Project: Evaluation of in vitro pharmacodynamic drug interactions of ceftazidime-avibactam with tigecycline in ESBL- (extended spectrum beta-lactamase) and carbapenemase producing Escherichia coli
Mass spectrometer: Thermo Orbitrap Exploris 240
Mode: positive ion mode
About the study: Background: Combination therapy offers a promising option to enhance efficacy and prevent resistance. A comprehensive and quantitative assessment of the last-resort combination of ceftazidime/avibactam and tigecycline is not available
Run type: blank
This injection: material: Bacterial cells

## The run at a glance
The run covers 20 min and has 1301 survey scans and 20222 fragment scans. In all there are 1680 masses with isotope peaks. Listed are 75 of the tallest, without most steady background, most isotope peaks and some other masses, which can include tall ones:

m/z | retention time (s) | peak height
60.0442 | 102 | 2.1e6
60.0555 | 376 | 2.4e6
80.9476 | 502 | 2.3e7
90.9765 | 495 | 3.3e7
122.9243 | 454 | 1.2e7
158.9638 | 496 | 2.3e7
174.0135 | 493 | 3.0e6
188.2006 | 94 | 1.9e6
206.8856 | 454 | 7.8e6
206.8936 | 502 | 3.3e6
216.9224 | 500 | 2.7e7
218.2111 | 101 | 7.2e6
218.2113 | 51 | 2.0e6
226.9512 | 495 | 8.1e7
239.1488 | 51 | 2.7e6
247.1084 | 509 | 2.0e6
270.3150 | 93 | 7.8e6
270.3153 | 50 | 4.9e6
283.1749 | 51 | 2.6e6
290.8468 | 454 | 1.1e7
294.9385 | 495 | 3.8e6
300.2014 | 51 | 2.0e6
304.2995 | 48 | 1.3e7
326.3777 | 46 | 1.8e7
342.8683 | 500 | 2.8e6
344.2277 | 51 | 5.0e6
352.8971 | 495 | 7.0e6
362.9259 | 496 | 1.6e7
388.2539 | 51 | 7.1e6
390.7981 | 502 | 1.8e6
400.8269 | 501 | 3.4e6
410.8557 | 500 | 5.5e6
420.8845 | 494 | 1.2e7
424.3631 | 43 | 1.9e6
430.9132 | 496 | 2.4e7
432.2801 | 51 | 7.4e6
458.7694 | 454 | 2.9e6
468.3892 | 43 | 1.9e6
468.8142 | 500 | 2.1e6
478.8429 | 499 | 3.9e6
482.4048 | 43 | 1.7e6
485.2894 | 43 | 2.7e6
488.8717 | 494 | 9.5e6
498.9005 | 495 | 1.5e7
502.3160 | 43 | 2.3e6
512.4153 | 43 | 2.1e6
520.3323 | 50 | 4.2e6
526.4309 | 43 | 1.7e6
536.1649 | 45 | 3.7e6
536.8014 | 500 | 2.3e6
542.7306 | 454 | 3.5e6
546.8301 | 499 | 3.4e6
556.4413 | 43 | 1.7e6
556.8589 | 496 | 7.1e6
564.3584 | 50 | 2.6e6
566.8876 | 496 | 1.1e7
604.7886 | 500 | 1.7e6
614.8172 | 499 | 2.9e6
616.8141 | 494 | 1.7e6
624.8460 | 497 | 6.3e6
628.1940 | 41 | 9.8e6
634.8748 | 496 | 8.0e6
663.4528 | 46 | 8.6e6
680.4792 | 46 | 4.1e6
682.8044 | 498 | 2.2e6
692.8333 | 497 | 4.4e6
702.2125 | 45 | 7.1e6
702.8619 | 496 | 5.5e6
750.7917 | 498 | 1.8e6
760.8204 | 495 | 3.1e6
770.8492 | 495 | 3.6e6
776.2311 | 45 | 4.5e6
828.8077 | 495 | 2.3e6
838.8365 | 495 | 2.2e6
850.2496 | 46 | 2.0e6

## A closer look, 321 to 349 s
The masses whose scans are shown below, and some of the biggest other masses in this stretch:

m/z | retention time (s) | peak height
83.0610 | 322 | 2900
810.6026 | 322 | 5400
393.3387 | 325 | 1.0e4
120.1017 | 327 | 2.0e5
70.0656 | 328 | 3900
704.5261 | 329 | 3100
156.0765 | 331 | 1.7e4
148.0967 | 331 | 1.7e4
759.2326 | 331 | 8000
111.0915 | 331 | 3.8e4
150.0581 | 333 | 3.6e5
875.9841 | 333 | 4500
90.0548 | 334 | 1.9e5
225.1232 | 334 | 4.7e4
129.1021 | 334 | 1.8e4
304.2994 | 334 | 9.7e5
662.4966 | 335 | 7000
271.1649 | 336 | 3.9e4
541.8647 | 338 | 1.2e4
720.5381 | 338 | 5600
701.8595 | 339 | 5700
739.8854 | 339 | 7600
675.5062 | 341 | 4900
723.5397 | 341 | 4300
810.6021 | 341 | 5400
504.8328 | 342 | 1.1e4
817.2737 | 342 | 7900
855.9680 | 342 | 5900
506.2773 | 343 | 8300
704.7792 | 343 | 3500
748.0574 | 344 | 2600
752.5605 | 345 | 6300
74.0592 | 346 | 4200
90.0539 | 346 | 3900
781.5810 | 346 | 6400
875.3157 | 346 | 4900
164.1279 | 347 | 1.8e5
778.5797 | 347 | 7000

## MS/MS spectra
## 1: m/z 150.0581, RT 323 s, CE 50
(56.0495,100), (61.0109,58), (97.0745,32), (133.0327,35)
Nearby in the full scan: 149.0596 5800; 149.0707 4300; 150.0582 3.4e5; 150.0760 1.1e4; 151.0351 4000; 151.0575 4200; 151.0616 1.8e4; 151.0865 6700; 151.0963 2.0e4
Likely formula C5H11NO2S ([M+H]+, ion C5H12NO2S+). Estimated probability 0.81.
Possible structures for C5H11NO2S [M+H]+ (probability):
Methionine, CSCCC(N)C(=O)O (0.32)
something else (0.68)
Assigned peaks:
m/z 56.0495 C3H6N+ (loss of C2H6O2S)
m/z 61.0109 C2H5S+ (loss of C3H7NO2)
m/z 133.0327 C5H9O2S+ (loss of NH3)

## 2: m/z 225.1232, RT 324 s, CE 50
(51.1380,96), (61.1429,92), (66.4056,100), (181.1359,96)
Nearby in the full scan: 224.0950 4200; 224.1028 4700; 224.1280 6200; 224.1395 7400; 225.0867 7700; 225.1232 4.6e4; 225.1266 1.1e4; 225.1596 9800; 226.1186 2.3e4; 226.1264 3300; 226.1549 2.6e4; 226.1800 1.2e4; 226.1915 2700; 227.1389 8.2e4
Ion formula C11H17N2O3+; adduct and structure open. This scan alone may not settle the call. Much of the strong signal is not assigned to this ion.

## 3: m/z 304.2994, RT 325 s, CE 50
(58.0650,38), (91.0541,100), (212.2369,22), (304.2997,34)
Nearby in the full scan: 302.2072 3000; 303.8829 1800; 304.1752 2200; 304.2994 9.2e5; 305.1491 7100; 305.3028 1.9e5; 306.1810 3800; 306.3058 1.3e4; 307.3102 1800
Benzododecinium, CCCCCCCCCCCC[N+](C)(C)Cc1ccccc1 or a close isomer (C21H38N, [M]+). Estimated probability 0.97.
Assigned peaks:
m/z 58.0650 C3H8N+
m/z 91.0541 C7H7+
m/z 212.2369 C14H30N+ (loss of C7H8)
m/z 304.2997 C21H38N+ precursor

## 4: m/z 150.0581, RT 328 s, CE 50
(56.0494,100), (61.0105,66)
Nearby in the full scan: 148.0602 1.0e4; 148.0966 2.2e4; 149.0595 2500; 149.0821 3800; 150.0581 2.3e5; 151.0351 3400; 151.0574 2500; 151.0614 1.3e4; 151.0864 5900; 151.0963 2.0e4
[M+H]+ of C5H11NO2S; probably Methionine, CSCCC(N)C(=O)O or a near isomer. Estimated probability 0.72. Likely class: Carboxylic acids and derivatives.
Possible structures for C5H11NO2S [M+H]+ (probability):
Methionine, CSCCC(N)C(=O)O (0.46)
something else (0.54)
Assigned peaks:
m/z 56.0494 C3H6N+ (loss of C2H6O2S)
m/z 61.0105 C2H5S+ (loss of C3H7NO2)

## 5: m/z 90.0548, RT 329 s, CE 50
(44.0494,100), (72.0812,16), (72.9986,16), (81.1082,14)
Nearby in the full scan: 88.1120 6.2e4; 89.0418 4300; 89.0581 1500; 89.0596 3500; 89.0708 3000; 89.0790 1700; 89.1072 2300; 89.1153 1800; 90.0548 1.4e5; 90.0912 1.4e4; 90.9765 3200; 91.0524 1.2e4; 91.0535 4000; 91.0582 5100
Ion formula C3H8NO2+; adduct and structure open. Estimated probability 0.99.
Assigned peaks:
m/z 44.0494 C2H6N+ (loss of CH2O2)

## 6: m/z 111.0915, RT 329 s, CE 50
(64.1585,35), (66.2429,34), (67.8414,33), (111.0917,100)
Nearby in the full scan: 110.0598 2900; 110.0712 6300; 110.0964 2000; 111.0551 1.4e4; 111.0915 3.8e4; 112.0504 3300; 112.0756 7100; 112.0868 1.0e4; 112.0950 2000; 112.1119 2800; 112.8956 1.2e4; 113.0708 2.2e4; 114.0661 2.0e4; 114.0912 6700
Tentative composition C6H11N2+. This ion alone may not settle the call.

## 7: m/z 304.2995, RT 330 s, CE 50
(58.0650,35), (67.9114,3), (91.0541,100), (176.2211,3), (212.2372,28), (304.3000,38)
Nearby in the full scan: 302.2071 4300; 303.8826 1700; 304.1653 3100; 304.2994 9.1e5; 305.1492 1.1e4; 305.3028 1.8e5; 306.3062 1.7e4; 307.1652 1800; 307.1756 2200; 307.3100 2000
Ion formula C21H38N+; adduct and structure open. Estimated probability 1.00. Likely class: Benzene and substituted derivatives.
Assigned peaks:
m/z 58.0650 C3H8N+
m/z 91.0541 C7H7+
m/z 212.2372 C14H30N+ (loss of C7H8)
m/z 304.3000 C21H38N+ precursor

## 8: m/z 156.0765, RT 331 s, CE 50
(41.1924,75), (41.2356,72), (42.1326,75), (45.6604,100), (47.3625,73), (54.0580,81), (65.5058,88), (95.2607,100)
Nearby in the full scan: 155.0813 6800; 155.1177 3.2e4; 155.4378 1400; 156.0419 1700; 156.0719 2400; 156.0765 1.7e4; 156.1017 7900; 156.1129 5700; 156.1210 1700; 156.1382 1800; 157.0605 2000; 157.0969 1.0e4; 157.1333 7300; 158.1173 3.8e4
Ion formula C6H10N3O2+; adduct and structure open. This scan alone may not settle the call. Much of the strong signal is not assigned to this ion. The spectrum may be mixed.

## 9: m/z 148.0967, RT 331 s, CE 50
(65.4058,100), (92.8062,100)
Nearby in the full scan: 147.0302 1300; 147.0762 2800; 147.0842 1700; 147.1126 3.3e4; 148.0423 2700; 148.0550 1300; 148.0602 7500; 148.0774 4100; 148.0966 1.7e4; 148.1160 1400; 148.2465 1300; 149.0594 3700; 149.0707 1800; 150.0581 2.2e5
Ion formula C6H14NO3+; adduct and structure open. This ion alone may not settle the call. Much of the strong signal is not assigned to this ion. The spectrum may be mixed.

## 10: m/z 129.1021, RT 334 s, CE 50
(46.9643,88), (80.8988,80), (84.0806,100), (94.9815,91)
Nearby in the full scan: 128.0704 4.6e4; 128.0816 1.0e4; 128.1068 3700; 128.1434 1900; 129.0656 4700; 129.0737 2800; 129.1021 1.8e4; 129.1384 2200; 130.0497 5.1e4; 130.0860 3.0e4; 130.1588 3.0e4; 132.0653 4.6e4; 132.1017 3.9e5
Likely formula C6H12N2O ([M+H]+, ion C6H13N2O+). Much of the strong signal is not assigned to this ion.

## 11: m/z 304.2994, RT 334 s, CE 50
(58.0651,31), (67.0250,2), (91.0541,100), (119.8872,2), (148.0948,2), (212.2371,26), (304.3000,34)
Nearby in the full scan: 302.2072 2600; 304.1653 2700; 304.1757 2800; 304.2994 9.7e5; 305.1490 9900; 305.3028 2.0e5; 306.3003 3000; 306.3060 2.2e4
Ion formula C21H38N+; adduct and structure open. Estimated probability 1.00. Likely class: Benzene and substituted derivatives.
Assigned peaks:
m/z 58.0651 C3H8N+
m/z 91.0541 C7H7+
m/z 212.2371 C14H30N+ (loss of C7H8)
m/z 304.3000 C21H38N+ precursor

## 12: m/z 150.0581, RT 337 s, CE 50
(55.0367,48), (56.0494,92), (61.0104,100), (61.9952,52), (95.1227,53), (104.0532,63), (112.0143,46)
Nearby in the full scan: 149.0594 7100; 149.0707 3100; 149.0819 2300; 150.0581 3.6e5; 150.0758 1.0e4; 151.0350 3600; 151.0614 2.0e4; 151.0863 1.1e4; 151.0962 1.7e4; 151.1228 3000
Likely formula C5H11NO2S ([M+H]+, ion C5H12NO2S+). Estimated probability 0.95. Likely class: Carboxylic acids and derivatives.
Possible structures for C5H11NO2S [M+H]+ (probability):
Methionine, CSCCC(N)C(=O)O (0.47)
something else (0.53)
Assigned peaks:
m/z 56.0494 C3H6N+ (loss of C2H6O2S)
m/z 61.0104 C2H5S+ (loss of C3H7NO2)
m/z 104.0532 C4H10NS+ (loss of CH2O2)

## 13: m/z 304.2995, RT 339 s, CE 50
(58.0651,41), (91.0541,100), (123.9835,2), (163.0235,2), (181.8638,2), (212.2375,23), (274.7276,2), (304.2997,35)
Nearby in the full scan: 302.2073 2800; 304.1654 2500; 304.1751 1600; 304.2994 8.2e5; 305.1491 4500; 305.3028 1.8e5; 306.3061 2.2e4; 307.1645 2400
Ion formula C21H38N+; adduct and structure open. Estimated probability 1.00. Likely class: Benzene and substituted derivatives.
Assigned peaks:
m/z 58.0651 C3H8N+
m/z 91.0541 C7H7+
m/z 212.2375 C14H30N+ (loss of C7H8)
m/z 304.2997 C21H38N+ precursor

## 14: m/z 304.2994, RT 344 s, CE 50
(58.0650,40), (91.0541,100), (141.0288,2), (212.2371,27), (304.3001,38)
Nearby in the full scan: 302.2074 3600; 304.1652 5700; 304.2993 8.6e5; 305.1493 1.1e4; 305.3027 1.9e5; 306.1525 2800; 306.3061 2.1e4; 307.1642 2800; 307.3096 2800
Benzododecinium, CCCCCCCCCCCC[N+](C)(C)Cc1ccccc1 or a close isomer (C21H38N, [M]+). Estimated probability 0.97. Likely class: Benzene and substituted derivatives.
Assigned peaks:
m/z 58.0650 C3H8N+
m/z 91.0541 C7H7+
m/z 212.2371 C14H30N+ (loss of C7H8)
m/z 304.3001 C21H38N+ precursor

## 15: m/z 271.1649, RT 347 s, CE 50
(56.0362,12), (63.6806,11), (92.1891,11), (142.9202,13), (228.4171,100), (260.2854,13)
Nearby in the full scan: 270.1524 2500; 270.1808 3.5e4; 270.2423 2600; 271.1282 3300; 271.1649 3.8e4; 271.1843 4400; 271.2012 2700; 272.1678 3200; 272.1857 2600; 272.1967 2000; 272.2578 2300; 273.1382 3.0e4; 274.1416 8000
Tentative composition C13H23N2O4+. This ion alone may not settle the call. Much of the strong signal is not assigned to this ion.

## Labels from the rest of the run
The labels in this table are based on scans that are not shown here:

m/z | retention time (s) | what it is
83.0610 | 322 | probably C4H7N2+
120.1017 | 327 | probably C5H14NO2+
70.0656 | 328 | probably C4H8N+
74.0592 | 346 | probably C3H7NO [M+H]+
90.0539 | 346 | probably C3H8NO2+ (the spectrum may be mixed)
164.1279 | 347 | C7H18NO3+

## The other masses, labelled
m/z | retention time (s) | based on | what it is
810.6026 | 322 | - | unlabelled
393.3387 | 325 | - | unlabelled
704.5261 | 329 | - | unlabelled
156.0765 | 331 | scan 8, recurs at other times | probably C6H10N3O2+ (the spectrum may be mixed) (perhaps background, or a peak's tail)
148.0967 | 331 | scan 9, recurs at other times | probably C6H14NO3+ (the spectrum may be mixed) (perhaps background, or a peak's tail)
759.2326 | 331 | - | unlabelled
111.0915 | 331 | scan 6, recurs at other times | tentatively C6H11N2+ (perhaps background, or a peak's tail)
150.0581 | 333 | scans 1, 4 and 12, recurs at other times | likely Methionine or an isomer, C5H11NO2S [M+H]+ (perhaps background, or a peak's tail)
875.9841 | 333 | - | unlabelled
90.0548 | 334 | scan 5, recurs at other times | C3H8NO2+ (perhaps background, or a peak's tail)
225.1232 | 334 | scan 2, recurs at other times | probably C11H17N2O3+ (the spectrum may be mixed) (perhaps background, or a peak's tail)
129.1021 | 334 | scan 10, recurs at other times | probably C6H12N2O [M+H]+ (the spectrum may be mixed) (perhaps background, or a peak's tail)
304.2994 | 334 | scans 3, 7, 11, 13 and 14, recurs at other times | Benzododecinium or an isomer, C21H38N [M]+, usually a lab contaminant (perhaps background, or a peak's tail)
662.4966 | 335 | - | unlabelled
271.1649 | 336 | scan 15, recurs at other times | tentatively C13H23N2O4+ (the spectrum may be mixed) (perhaps background, or a peak's tail)
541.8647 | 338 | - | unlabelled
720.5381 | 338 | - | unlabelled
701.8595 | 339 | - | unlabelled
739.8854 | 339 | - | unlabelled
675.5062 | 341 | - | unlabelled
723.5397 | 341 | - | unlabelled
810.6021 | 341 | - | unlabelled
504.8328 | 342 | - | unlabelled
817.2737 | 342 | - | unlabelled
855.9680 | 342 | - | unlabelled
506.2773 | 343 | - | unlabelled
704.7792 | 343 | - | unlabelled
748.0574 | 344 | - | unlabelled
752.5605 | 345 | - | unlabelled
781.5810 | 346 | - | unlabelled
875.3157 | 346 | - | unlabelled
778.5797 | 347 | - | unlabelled